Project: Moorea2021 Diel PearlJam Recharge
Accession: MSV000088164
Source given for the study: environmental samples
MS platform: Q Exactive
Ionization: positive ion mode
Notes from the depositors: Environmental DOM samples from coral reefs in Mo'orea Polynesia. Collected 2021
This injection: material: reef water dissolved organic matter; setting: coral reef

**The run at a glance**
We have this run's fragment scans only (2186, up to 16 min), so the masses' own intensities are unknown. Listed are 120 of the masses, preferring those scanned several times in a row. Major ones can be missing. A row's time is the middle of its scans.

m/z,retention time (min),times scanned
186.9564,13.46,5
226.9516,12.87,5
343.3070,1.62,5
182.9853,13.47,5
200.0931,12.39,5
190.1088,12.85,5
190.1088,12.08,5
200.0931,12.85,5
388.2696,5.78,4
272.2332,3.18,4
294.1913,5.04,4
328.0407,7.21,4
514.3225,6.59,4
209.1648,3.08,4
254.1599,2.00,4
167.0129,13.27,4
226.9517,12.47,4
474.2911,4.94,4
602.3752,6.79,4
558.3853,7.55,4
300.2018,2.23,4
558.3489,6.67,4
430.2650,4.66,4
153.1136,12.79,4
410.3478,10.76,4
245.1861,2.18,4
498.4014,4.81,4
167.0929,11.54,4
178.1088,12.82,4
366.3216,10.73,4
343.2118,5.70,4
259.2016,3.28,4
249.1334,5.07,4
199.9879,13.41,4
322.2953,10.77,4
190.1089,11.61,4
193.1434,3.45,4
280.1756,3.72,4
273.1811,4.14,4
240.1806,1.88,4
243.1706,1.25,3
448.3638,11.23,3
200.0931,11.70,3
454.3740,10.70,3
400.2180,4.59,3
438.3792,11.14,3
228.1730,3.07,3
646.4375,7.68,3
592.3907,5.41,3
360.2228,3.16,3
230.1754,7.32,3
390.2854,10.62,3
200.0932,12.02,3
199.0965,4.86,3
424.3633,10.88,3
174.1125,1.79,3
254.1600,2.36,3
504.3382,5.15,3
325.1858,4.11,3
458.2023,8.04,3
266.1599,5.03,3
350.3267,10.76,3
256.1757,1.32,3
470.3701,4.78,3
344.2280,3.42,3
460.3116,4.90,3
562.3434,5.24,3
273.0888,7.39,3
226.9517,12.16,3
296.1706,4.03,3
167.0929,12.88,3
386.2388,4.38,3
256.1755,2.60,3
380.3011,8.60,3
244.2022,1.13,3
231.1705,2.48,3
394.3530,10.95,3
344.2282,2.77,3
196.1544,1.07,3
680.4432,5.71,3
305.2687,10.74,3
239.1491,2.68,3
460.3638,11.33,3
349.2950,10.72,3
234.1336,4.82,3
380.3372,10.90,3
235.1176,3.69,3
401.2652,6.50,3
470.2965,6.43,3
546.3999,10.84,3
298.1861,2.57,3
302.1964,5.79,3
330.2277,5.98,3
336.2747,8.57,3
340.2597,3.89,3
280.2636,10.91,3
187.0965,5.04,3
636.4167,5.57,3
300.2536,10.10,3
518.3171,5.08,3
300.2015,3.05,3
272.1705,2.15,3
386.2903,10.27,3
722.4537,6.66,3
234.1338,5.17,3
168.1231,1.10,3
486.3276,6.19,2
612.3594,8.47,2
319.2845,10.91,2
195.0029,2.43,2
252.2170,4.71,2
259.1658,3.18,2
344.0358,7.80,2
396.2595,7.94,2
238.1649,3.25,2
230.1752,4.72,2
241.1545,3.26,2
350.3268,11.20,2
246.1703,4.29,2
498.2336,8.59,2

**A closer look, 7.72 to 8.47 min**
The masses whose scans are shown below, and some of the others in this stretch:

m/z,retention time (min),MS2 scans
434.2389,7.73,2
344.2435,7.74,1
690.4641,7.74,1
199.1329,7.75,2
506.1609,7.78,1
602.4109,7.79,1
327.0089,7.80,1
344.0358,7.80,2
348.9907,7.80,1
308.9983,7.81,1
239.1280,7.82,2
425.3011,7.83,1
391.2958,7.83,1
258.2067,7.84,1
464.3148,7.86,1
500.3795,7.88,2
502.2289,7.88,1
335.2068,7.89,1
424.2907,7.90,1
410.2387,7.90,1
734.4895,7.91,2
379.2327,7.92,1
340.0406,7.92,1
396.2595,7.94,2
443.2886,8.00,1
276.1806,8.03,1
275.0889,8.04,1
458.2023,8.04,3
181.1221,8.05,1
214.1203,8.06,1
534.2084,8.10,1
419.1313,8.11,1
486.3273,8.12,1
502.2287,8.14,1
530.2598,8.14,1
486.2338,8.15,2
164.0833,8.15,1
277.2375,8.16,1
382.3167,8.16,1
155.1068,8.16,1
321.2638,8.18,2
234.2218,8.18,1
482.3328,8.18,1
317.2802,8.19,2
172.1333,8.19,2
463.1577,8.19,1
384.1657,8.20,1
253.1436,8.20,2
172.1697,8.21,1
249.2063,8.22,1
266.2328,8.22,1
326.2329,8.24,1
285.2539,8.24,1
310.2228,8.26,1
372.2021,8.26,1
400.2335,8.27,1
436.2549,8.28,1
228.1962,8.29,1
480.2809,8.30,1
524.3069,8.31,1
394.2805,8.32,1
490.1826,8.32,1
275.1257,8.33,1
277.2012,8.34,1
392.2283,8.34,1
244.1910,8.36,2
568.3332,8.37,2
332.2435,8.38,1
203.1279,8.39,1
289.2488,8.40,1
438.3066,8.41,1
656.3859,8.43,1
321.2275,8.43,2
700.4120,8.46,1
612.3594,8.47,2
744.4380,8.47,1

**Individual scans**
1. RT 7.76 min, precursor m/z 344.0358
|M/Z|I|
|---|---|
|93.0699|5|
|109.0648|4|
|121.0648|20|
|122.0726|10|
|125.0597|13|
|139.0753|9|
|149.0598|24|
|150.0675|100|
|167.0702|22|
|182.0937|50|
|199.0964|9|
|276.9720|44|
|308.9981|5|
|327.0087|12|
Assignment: Mass differences fit NH3 to 327.0087. Fragments with one fitting formula: 125.0597 C7H9O2+, 121.0648 C8H9O+, 93.0699 C7H9+. Ranked ion formulas (unconfirmed): C14H15ClNO5S+ 0.38. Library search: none.

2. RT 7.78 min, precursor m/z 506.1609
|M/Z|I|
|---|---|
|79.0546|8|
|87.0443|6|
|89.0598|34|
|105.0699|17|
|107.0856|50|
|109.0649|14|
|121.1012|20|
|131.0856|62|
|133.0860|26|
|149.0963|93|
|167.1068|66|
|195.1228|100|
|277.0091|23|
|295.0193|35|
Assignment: Fragments with one fitting formula: 149.0963 C10H13O+, 133.0860 C6H13O3+, 131.0856 C10H11+, 121.1012 C9H13+, 109.0649 C7H9O+, 107.0856 C8H11+, 105.0699 C8H9+, 89.0598 C4H9O2+, 87.0443 C4H7O2+, 79.0546 C6H7+. Possible markers: 133.0860 (polyethylene glycol unit), 89.0598 (polyethylene glycol unit). Formula: undetermined. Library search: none.

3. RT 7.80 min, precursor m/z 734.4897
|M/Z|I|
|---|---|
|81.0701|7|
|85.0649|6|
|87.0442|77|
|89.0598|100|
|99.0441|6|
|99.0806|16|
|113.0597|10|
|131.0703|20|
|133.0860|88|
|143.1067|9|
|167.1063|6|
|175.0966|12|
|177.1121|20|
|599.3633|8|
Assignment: Fragments with one fitting formula: 143.1067 C8H15O2+, 133.0860 C6H13O3+, 131.0703 C6H11O3+, 113.0597 C6H9O2+, 99.0806 C6H11O+, 99.0441 C5H7O2+, 89.0598 C4H9O2+, 87.0442 C4H7O2+, 85.0649 C5H9O+, 81.0701 C6H9+. Possible markers: 133.0860 (polyethylene glycol unit), 89.0598 (polyethylene glycol unit). Ranked ion formulas (unconfirmed): C34H72NO15+ 0.38. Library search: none.

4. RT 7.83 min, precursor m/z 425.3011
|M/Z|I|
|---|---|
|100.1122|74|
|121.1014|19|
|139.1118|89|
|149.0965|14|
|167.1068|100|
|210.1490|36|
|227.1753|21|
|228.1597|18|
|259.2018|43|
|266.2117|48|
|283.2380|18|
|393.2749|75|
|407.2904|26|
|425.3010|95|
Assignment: Likely formula C23H40N2O5 ([M+H]+, ion C23H41N2O5+).
Fragment ions:
425.3010: C23H41N2O5+ precursor
407.2904: C23H39N2O4+ loss of H2O
393.2749: C22H37N2O4+ loss of CH4O
283.2380: C16H31N2O2+
266.2117: C16H28NO2+
259.2018: C13H27N2O3+
228.1597: C12H22NO3+
227.1753: C12H23N2O2+
210.1490: C12H20NO2+
167.1068: C10H15O2+
149.0965: C10H13O+
139.1118: C9H15O+
121.1014: C9H13+
100.1122: C6H14N+

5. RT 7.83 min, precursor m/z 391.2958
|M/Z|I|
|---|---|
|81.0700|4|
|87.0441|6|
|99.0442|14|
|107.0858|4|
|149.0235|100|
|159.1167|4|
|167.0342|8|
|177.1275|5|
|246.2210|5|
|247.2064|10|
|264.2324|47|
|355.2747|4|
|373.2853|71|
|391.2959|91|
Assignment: Composition C23H39N2O3+; not identified further.
Fragment ions:
391.2959: C23H39N2O3+ precursor
373.2853: C23H37N2O2+ loss of H2O
355.2747: C23H35N2O+ loss of 2 H2O
264.2324: C17H30NO+
247.2064: C17H27O+
246.2210: C17H28N+
177.1275: C12H17O+
149.0235: C8H5O3+
99.0442: C5H7O2+
87.0441: C4H7O2+

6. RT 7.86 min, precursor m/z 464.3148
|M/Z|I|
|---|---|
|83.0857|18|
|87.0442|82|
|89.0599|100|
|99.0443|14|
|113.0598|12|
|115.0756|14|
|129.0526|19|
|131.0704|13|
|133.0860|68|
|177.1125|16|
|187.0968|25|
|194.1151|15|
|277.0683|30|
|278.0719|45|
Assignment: Fragments with one fitting formula: 133.0860 C6H13O3+, 131.0704 C6H11O3+, 115.0756 C6H11O2+, 113.0598 C6H9O2+, 99.0443 C5H7O2+, 89.0599 C4H9O2+, 87.0442 C4H7O2+, 83.0857 C6H11+. Possible markers: 133.0860 (polyethylene glycol unit), 89.0599 (polyethylene glycol unit). Ranked ion formulas (unconfirmed): C23H47NO6P+ 0.16. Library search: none.

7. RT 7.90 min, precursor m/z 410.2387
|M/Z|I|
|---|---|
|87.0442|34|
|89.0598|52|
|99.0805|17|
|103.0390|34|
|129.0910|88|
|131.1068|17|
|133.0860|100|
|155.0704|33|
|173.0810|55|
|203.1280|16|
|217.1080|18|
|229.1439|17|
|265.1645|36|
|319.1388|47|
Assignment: Likely formula C18H32O9 ([M+NH4]+, ion C18H36NO9+).
Fragment ions:
265.1645: C12H25O6+
229.1439: C12H21O4+
217.1080: C10H17O5+
203.1280: C10H19O4+
173.0810: C8H13O4+
155.0704: C8H11O3+
133.0860: C6H13O3+
131.1068: C7H15O2+
129.0910: C7H13O2+
103.0390: C4H7O3+
99.0805: C6H11O+
89.0598: C4H9O2+
87.0442: C4H7O2+

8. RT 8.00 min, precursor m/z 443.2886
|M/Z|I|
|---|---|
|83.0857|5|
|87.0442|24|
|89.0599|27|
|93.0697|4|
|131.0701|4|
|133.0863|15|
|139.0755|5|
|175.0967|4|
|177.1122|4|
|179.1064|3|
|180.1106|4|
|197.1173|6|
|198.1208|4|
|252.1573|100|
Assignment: Ion formula probably C21H39N4O6+. The call may need more than this one scan.
Fragment ions:
197.1173: C11H17O3+
139.0755: C8H11O2+
131.0701: C6H11O3+
93.0697: C7H9+
87.0442: C4H7O2+
83.0857: C6H11+

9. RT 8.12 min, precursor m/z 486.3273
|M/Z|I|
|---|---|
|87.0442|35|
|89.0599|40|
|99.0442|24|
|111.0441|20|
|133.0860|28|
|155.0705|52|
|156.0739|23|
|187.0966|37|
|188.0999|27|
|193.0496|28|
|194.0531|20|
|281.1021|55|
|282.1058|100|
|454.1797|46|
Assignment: Ion formula probably C22H48NO10+. The call may need more than this one scan.
Fragment ions:
193.0496: C10H9O4+
187.0966: C9H15O4+
155.0705: C8H11O3+
133.0860: C6H13O3+
111.0441: C6H7O2+
99.0442: C5H7O2+
89.0599: C4H9O2+
87.0442: C4H7O2+

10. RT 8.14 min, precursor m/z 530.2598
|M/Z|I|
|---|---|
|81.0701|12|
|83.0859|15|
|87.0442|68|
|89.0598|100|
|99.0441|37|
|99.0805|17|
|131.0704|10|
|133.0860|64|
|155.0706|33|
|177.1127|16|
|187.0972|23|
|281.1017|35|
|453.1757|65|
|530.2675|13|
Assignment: Likely formula C25H36O11 ([M+NH4]+, ion C25H40NO11+).
Fragment ions:
453.1757: C22H29O10+
281.1017: C14H17O6+
187.0972: C9H15O4+
177.1127: C8H17O4+
155.0706: C8H11O3+
133.0860: C6H13O3+
131.0704: C6H11O3+
99.0805: C6H11O+
99.0441: C5H7O2+
89.0598: C4H9O2+
87.0442: C4H7O2+
83.0859: C6H11+
81.0701: C6H9+

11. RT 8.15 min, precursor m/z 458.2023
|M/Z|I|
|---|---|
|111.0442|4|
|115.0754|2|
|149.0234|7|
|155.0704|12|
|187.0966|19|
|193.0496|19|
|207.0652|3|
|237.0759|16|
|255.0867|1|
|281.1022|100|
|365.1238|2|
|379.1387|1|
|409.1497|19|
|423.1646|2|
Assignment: Likely formula C21H28O10 ([M+NH4]+, ion C21H32NO10+).
Fragment ions:
409.1497: C20H25O9+
281.1022: C14H17O6+
237.0759: C12H13O5+
193.0496: C10H9O4+
187.0966: C9H15O4+
155.0704: C8H11O3+
149.0234: C8H5O3+

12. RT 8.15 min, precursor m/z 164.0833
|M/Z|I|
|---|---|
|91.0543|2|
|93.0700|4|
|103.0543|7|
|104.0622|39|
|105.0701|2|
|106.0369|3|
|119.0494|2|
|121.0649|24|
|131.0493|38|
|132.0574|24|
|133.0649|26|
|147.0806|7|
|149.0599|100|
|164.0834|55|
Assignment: Precursor ion composition C10H12O2+; no structure assigned.
Fragment ions:
164.0834: C10H12O2+ precursor
149.0599: C9H9O2+ loss of CH3
147.0806: C10H11O+ loss of HO
133.0649: C9H9O+ loss of CH3O
132.0574: C9H8O+•
131.0493: C9H7O+
121.0649: C8H9O+ loss of C2H3O
104.0622: C8H8+•
103.0543: C8H7+ loss of C2H5O2

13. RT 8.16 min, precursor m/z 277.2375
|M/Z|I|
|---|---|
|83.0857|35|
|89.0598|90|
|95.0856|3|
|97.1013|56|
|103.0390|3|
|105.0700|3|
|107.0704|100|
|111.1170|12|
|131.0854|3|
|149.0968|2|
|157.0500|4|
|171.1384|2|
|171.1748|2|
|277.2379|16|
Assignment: Likely formula C15H32O4 ([M+H]+, ion C15H33O4+).
Fragment ions:
277.2379: C15H33O4+ precursor
111.1170: C8H15+
107.0704: C4H11O3+
97.1013: C7H13+
83.0857: C6H11+
Structure candidates for C15H32O4 [M+H]+, most likely first:
OCCCCCCCCCCCOCCOCCO (in silico), p=0.07
1-[2-(2-hydroxyethoxy)ethoxy]undecan-2-ol, CCCCCCCCCC(O)COCCOCCO, p=0.06
none of these, p=0.87

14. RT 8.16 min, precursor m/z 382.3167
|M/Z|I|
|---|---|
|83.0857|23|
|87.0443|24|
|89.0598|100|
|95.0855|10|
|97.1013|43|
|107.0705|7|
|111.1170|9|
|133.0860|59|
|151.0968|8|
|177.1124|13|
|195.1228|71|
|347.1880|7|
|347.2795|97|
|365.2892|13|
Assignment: Likely formula C19H40O6 ([M+NH4]+, ion C19H44NO6+).
Fragment ions:
365.2892: C19H41O6+ loss of NH3
347.2795: C19H39O5+ loss of H2O + NH3
195.1228: C8H19O5+
177.1124: C8H17O4+
151.0968: C6H15O4+
133.0860: C6H13O3+
111.1170: C8H15+
107.0705: C4H11O3+
97.1013: C7H13+
95.0855: C7H11+
89.0598: C4H9O2+
87.0443: C4H7O2+
83.0857: C6H11+
Structure candidates for C19H40O6 [M+NH4]+, most likely first:
CCCCCCCCCC(O)COCCOCCOCCOCCO, p=0.14
OCCCCCCCCCCCOCCOCCOCCOCCO (in silico), p=0.04
none of these, p=0.82

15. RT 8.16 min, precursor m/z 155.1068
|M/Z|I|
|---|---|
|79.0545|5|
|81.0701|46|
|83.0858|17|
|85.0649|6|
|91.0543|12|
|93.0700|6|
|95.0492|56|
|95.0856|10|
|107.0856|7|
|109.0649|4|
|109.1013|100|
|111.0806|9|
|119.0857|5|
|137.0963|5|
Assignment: Composition C9H15O2+; not identified further.
Fragment ions:
137.0963: C9H13O+ loss of H2O
119.0857: C9H11+ loss of 2 H2O
111.0806: C7H11O+ loss of C2H4O
109.1013: C8H13+ loss of CH2O2
107.0856: C8H11+ loss of CH4O2
95.0856: C7H11+ loss of C2H4O2
95.0492: C6H7O+ loss of C3H8O
93.0700: C7H9+ loss of C2H6O2
91.0543: C7H7+
85.0649: C5H9O+ loss of C4H6O
83.0858: C6H11+ loss of C3H4O2
81.0701: C6H9+ loss of C3H6O2
79.0545: C6H7+ loss of C3H8O2

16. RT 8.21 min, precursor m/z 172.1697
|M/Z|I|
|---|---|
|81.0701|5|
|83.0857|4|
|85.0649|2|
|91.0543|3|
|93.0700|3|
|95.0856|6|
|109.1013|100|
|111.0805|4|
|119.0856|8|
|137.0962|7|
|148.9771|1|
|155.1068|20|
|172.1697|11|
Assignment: Composition C10H22NO+; not identified further.
Fragment ions:
172.1697: C10H22NO+ precursor
109.1013: C8H13+
95.0856: C7H11+
83.0857: C6H11+ loss of C4H11NO
81.0701: C6H9+

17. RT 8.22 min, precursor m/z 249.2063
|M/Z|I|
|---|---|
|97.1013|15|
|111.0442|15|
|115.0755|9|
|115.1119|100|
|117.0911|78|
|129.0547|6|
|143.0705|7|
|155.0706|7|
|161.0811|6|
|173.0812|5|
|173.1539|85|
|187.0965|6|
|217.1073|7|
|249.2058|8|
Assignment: Likely formula C13H28O4 ([M+H]+, ion C13H29O4+). Likely class: Organooxygen compounds.
Fragment ions:
249.2058: C13H29O4+ precursor
173.1539: C10H21O2+ loss of C3H8O2
117.0911: C6H13O2+
115.1119: C7H15O+
115.0755: C6H11O2+
97.1013: C7H13+

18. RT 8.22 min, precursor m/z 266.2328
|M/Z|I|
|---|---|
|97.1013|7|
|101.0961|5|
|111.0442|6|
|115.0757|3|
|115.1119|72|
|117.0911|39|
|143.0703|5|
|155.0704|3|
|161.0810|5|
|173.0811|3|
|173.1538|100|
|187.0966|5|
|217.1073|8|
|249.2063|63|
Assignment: Elutes with scan 17, and together they fit one molecule, C13H28O4, as [M+H]+ there and [M+NH4]+ here. Likely Tri(propylene glycol) butyl ether, CCCCOCC(C)OCC(C)OCC(C)O (C13H28O4, [M+NH4]+). Likely class: Organooxygen compounds.
Fragment ions:
249.2063: C13H29O4+ loss of NH3
173.1538: C10H21O2+ (*C(C)COC(C)COCCCC)
117.0911: C6H13O2+ (*CC(C)OCC(C)O)
115.1119: C7H15O+ (*C(C)COCCCC)
101.0961: C6H13O+
97.1013: C7H13+
Structure candidates for C13H28O4 [M+NH4]+, most likely first:
Tri(propylene glycol) butyl ether, CCCCOCC(C)OCC(C)OCC(C)O, p=0.70
3-[3-(3-butoxypropoxy)propoxy]propan-1-ol, CCCCOCCCOCCCOCCCO, p=0.08
none of these, p=0.22

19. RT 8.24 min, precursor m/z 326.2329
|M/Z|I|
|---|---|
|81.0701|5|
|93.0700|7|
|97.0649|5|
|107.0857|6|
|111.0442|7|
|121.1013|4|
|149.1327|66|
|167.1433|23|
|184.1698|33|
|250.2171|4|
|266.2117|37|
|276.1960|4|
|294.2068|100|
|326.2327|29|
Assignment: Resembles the [M+H]+ spectrum of FA 11:1 amide of valine (m/z 284.2220); the precursor differs by +C2H2O. (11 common, 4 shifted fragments) That gives C18H31NO4 ([M+H]+). Treat the relationship as a lead only.
Fragment ions:
326.2327: C18H32NO4+ precursor
294.2068: C17H28NO3+ loss of CH4O
266.2117: C16H28NO2+ loss of C2H4O2
167.1433: C11H19O+
149.1327: C11H17+
121.1013: C9H13+
107.0857: C8H11+
97.0649: C6H9O+
93.0700: C7H9+
81.0701: C6H9+

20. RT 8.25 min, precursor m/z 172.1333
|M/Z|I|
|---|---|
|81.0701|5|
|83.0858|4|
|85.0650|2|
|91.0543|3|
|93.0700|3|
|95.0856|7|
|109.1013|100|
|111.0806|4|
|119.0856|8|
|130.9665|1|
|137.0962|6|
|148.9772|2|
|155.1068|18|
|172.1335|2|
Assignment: Composition C9H18NO2+; not identified further.
Fragment ions:
172.1335: C9H18NO2+ precursor
155.1068: C9H15O2+ loss of NH3
137.0962: C9H13O+ loss of H2O + NH3
119.0856: C9H11+ loss of 2 H2O + NH3
111.0806: C7H11O+ loss of C2H7NO
109.1013: C8H13+ loss of CH5NO2
95.0856: C7H11+ loss of C2H7NO2
83.0858: C6H11+ loss of C3H7NO2
81.0701: C6H9+ loss of C3H9NO2

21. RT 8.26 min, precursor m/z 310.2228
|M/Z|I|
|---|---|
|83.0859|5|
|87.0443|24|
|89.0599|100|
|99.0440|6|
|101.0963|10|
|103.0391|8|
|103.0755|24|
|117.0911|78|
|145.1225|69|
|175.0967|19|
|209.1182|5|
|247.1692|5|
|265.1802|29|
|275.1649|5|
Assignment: Likely formula C14H28O6 ([M+NH4]+, ion C14H32NO6+).
Fragment ions:
145.1225: C8H17O2+
117.0911: C6H13O2+
103.0755: C5H11O2+
103.0391: C4H7O3+
101.0963: C6H13O+
99.0440: C5H7O2+
89.0599: C4H9O2+
87.0443: C4H7O2+
83.0859: C6H11+
Structure candidates for C14H28O6 [M+NH4]+, most likely first:
CCCCOCCOCCOCC(=O)OCCOCC (in silico), p=0.08
ethyl 2-[2-[2-(2-butoxyethoxy)ethoxy]ethoxy]acetate, CCCCOCCOCCOCCOCC(=O)OCC, p=0.05
none of these, p=0.87

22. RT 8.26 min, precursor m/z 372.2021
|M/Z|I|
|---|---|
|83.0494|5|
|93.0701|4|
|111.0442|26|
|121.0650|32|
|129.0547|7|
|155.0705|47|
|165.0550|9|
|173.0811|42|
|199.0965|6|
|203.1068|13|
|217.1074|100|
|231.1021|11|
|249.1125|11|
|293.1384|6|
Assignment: Likely formula C18H26O7 ([M+NH4]+, ion C18H30NO7+). Likely class: Phenol ethers.
Fragment ions:
293.1384: C16H21O5+
217.1074: C10H17O5+
203.1068: C13H15O2+
199.0965: C10H15O4+
173.0811: C8H13O4+
165.0550: C9H9O3+
155.0705: C8H11O3+
129.0547: C6H9O3+
121.0650: C8H9O+
111.0442: C6H7O2+
83.0494: C5H7O+
Structure candidates for C18H26O7 [M+NH4]+, most likely first:
O=C(CCCCC(=O)OCCOc1ccccc1)OCCOCCO (in silico), p=0.17
none of these, p=0.83

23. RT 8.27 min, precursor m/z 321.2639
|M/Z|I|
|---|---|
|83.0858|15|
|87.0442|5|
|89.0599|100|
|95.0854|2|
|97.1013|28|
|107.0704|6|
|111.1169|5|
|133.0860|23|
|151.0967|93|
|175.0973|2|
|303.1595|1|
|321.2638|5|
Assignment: Likely formula C17H36O5 ([M+H]+, ion C17H37O5+). Likely class: Organooxygen compounds.
Fragment ions:
321.2638: C17H37O5+ precursor
151.0967: C6H15O4+
111.1169: C8H15+
107.0704: C4H11O3+
97.1013: C7H13+
87.0442: C4H7O2+
83.0858: C6H11+
Structure candidates for C17H36O5 [M+H]+, most likely first:
11-[2-[2-(2-hydroxyethoxy)ethoxy]ethoxy]undecan-1-ol, OCCCCCCCCCCCOCCOCCOCCO, p=0.06
1-[2-[2-(2-hydroxyethoxy)ethoxy]ethoxy]undecan-2-ol, CCCCCCCCCC(O)COCCOCCOCCO, p=0.05
none of these, p=0.89

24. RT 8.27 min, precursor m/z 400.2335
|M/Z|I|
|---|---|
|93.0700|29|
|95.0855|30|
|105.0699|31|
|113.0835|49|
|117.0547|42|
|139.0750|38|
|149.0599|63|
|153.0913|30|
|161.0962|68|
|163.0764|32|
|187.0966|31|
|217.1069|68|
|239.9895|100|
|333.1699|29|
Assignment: Fragments with one fitting formula: 153.0913 C9H13O2+, 117.0547 C5H9O3+, 105.0699 C8H9+, 95.0855 C7H11+, 93.0700 C7H9+. Formula: undetermined. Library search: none.

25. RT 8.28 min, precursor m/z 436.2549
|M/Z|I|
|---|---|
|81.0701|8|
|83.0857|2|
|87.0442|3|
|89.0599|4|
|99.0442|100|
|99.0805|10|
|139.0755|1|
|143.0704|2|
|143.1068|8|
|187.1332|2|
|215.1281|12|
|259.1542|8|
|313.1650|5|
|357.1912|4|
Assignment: Likely formula C20H34O9 ([M+NH4]+, ion C20H38NO9+).
Fragment ions:
357.1912: C18H29O7+
259.1542: C13H23O5+
215.1281: C11H19O4+
143.1068: C8H15O2+
99.0805: C6H11O+
99.0442: C5H7O2+
81.0701: C6H9+

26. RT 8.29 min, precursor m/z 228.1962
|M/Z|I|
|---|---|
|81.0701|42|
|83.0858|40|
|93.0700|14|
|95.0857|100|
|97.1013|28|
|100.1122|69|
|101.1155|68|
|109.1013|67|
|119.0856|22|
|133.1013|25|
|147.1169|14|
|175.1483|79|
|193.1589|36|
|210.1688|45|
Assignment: Composition C13H26NO2+; not identified further.
Fragment ions:
193.1589: C13H21O+ loss of H2O + NH3
175.1483: C13H19+ loss of 2 H2O + NH3
147.1169: C11H15+
133.1013: C10H13+
119.0856: C9H11+
109.1013: C8H13+
100.1122: C6H14N+
97.1013: C7H13+
95.0857: C7H11+
93.0700: C7H9+
83.0858: C6H11+
81.0701: C6H9+

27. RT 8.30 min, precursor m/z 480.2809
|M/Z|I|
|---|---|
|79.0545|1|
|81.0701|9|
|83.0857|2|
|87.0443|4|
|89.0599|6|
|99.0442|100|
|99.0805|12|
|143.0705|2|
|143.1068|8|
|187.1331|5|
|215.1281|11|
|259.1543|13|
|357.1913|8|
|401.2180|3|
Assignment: Likely formula C22H38O10 ([M+NH4]+, ion C22H42NO10+).
Fragment ions:
259.1543: C13H23O5+
215.1281: C11H19O4+
187.1331: C10H19O3+
143.1068: C8H15O2+
99.0805: C6H11O+
99.0442: C5H7O2+
89.0599: C4H9O2+
81.0701: C6H9+

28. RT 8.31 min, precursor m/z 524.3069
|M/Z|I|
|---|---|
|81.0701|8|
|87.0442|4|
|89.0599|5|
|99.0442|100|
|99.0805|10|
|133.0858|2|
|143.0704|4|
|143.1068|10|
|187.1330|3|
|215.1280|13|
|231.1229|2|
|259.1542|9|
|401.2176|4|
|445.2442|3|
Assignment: Likely formula C24H42O11 ([M+NH4]+, ion C24H46NO11+).
Fragment ions:
259.1542: C13H23O5+
215.1280: C11H19O4+
143.1068: C8H15O2+
99.0805: C6H11O+
99.0442: C5H7O2+
89.0599: C4H9O2+
81.0701: C6H9+

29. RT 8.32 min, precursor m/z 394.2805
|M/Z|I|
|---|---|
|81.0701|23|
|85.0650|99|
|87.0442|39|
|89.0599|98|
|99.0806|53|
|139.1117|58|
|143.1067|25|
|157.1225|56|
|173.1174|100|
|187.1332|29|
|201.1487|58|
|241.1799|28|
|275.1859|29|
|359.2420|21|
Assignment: Likely formula C19H36O7 ([M+NH4]+, ion C19H40NO7+).
Fragment ions:
359.2420: C19H35O6+ loss of H2O + NH3
275.1859: C14H27O5+
201.1487: C11H21O3+
187.1332: C10H19O3+
173.1174: C9H17O3+
157.1225: C9H17O2+
143.1067: C8H15O2+
139.1117: C9H15O+
99.0806: C6H11O+
89.0599: C4H9O2+
87.0442: C4H7O2+
85.0650: C5H9O+
81.0701: C6H9+

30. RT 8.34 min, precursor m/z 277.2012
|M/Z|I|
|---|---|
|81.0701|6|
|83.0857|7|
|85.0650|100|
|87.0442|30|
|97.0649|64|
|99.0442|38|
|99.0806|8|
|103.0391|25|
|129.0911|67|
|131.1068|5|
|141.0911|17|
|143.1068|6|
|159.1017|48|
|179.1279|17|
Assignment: Likely formula C14H28O5 ([M+H]+, ion C14H29O5+).
Fragment ions:
179.1279: C8H19O4+ loss of C6H10O
159.1017: C8H15O3+
143.1068: C8H15O2+
141.0911: C8H13O2+
131.1068: C7H15O2+
129.0911: C7H13O2+
103.0391: C4H7O3+
99.0806: C6H11O+
99.0442: C5H7O2+
97.0649: C6H9O+
87.0442: C4H7O2+
85.0650: C5H9O+
83.0857: C6H11+
81.0701: C6H9+

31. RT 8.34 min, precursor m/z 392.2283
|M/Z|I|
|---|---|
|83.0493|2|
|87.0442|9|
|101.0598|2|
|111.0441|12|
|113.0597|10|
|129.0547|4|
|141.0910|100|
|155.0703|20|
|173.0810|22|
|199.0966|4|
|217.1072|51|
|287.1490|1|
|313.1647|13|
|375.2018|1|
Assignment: Likely formula C18H30O8 ([M+NH4]+, ion C18H34NO8+).
Fragment ions:
313.1647: C16H25O6+
217.1072: C10H17O5+
173.0810: C8H13O4+
155.0703: C8H11O3+
141.0910: C8H13O2+
113.0597: C6H9O2+
111.0441: C6H7O2+
87.0442: C4H7O2+

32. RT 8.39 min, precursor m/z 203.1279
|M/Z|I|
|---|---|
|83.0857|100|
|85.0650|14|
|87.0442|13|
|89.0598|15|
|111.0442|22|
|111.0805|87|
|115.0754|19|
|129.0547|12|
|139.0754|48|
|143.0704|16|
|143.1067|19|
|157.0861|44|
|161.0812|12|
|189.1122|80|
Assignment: Composition C10H19O4+; not identified further. Likely class: Fatty Acyls.
Fragment ions:
189.1122: C9H17O4+ loss of CH2
161.0812: C7H13O4+ loss of C3H6
157.0861: C8H13O3+ loss of C2H6O
143.1067: C8H15O2+ loss of C2H4O2
143.0704: C7H11O3+ loss of C3H8O
139.0754: C8H11O2+
129.0547: C6H9O3+ loss of C4H10O
115.0754: C6H11O2+ loss of C4H8O2
111.0805: C7H11O+ loss of C3H8O3
111.0442: C6H7O2+
89.0598: C4H9O2+
87.0442: C4H7O2+
85.0650: C5H9O+
83.0857: C6H11+

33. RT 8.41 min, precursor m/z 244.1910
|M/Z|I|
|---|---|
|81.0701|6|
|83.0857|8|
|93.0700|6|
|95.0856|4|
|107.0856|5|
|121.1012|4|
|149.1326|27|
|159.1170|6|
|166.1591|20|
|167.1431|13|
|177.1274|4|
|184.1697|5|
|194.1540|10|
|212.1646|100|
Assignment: Composition C13H26NO3+; not identified further. Likely class: Fatty Acyls.
Fragment ions:
212.1646: C12H22NO2+ loss of CH4O
194.1540: C12H20NO+
184.1697: C11H22NO+ loss of C2H4O2
177.1274: C12H17O+
167.1431: C11H19O+ loss of C2H7NO2
166.1591: C11H20N+ loss of C2H6O3
159.1170: C12H15+
149.1326: C11H17+
121.1012: C9H13+
107.0856: C8H11+
95.0856: C7H11+
93.0700: C7H9+
83.0857: C6H11+
81.0701: C6H9+

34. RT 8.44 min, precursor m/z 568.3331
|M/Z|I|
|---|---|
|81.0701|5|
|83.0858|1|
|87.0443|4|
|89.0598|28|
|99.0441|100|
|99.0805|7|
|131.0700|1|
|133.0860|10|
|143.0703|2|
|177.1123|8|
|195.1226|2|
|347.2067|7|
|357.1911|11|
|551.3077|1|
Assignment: Likely formula C26H46O12 ([M+NH4]+, ion C26H50NO12+).
Fragment ions:
347.2067: C17H31O7+
177.1123: C8H17O4+
133.0860: C6H13O3+
99.0805: C6H11O+
99.0441: C5H7O2+
89.0598: C4H9O2+
81.0701: C6H9+

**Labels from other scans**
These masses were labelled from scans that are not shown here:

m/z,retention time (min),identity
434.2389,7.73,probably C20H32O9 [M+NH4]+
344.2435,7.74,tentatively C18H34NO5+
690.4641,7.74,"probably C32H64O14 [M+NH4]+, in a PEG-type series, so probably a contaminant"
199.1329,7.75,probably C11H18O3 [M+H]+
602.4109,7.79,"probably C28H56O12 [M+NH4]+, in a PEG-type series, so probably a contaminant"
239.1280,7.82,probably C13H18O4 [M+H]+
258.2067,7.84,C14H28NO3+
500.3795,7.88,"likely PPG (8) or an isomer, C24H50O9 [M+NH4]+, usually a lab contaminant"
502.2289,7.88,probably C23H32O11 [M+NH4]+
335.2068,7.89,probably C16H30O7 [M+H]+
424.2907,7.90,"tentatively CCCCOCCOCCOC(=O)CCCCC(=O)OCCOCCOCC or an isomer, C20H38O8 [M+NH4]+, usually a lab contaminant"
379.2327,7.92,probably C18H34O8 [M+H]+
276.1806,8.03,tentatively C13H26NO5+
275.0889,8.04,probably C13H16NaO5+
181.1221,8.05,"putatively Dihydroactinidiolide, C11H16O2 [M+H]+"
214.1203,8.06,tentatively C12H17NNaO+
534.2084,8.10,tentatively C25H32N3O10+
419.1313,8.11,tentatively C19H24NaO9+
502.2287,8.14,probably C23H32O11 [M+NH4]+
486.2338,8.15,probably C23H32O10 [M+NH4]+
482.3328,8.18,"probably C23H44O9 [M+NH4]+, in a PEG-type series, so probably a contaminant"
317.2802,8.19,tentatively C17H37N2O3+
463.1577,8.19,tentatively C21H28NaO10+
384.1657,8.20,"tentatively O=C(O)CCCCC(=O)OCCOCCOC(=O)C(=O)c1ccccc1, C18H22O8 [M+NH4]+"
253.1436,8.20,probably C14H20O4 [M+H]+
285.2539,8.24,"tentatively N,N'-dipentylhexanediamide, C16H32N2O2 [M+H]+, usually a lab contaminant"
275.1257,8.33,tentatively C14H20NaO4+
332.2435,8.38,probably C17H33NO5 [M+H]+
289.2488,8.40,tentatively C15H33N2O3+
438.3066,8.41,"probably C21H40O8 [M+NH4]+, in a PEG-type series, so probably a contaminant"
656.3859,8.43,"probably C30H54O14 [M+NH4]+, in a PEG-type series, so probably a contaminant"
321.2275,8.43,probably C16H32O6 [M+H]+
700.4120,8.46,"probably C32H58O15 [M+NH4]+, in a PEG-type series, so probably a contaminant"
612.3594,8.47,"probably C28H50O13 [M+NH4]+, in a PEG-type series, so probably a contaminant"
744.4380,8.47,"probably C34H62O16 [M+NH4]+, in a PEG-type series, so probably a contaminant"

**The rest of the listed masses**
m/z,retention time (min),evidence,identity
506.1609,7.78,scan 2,no label
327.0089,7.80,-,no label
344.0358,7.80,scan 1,no label
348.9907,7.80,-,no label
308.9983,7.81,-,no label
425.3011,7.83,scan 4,probably C23H40N2O5 [M+H]+
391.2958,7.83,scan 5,C23H39N2O3+
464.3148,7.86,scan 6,no label
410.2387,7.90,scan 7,probably C18H32O9 [M+NH4]+
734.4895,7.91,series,"probably an ethoxylated polymer, in a series with steps of C2H4O"
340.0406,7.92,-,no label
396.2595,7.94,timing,probably [M+NH4]+ of the molecule that gives 379.2327 (C18H34O8)
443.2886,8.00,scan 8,tentatively C21H39N4O6+
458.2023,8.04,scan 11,probably C21H28O10 [M+NH4]+
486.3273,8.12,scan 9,tentatively C22H48NO10+
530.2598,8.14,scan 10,probably C25H36O11 [M+NH4]+
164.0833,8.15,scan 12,C10H12O2+
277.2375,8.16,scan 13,probably C15H32O4 [M+H]+
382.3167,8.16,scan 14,probably C19H40O6 [M+NH4]+
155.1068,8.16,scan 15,C9H15O2+
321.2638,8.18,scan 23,probably C17H36O5 [M+H]+
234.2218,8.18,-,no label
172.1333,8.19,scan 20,C9H18NO2+
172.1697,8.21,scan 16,C10H22NO+
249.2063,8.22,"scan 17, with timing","probably [M+H]+ of the molecule that gives 266.2328 (likely Tri(propylene glycol) butyl ether), usually a lab contaminant"
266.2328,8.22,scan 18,"likely Tri(propylene glycol) butyl ether, C13H28O4 [M+NH4]+, usually a lab contaminant"
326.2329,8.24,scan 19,probably C18H31NO4 [M+H]+
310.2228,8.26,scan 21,probably C14H28O6 [M+NH4]+
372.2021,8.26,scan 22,probably C18H26O7 [M+NH4]+
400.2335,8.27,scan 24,no label
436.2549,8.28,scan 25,"probably C20H34O9 [M+NH4]+, in a PEG-type series, so probably a contaminant"
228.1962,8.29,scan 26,C13H26NO2+
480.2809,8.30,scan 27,"probably C22H38O10 [M+NH4]+, in a PEG-type series, so probably a contaminant"
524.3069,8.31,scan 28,"probably C24H42O11 [M+NH4]+, in a PEG-type series, so probably a contaminant"
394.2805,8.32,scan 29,"probably C19H36O7 [M+NH4]+, in a PEG-type series, so probably a contaminant"
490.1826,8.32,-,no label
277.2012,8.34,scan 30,probably C14H28O5 [M+H]+
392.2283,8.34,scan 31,"probably C18H30O8 [M+NH4]+, in a PEG-type series, so probably a contaminant"
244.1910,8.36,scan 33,C13H26NO3+
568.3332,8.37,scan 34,"probably C26H46O12 [M+NH4]+, in a PEG-type series, so probably a contaminant"
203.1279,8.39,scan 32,C10H19O4+

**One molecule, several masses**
- At 7.92 min, 2 masses probably come from one molecule, C18H34O8: 379.2327 [M+H]+ and 396.2595 [M+NH4]+.
- At 8.22 min, 2 masses probably come from one molecule, likely Tri(propylene glycol) butyl ether (C13H28O4), usually a lab contaminant: 266.2328 [M+NH4]+ and 249.2063 [M+H]+.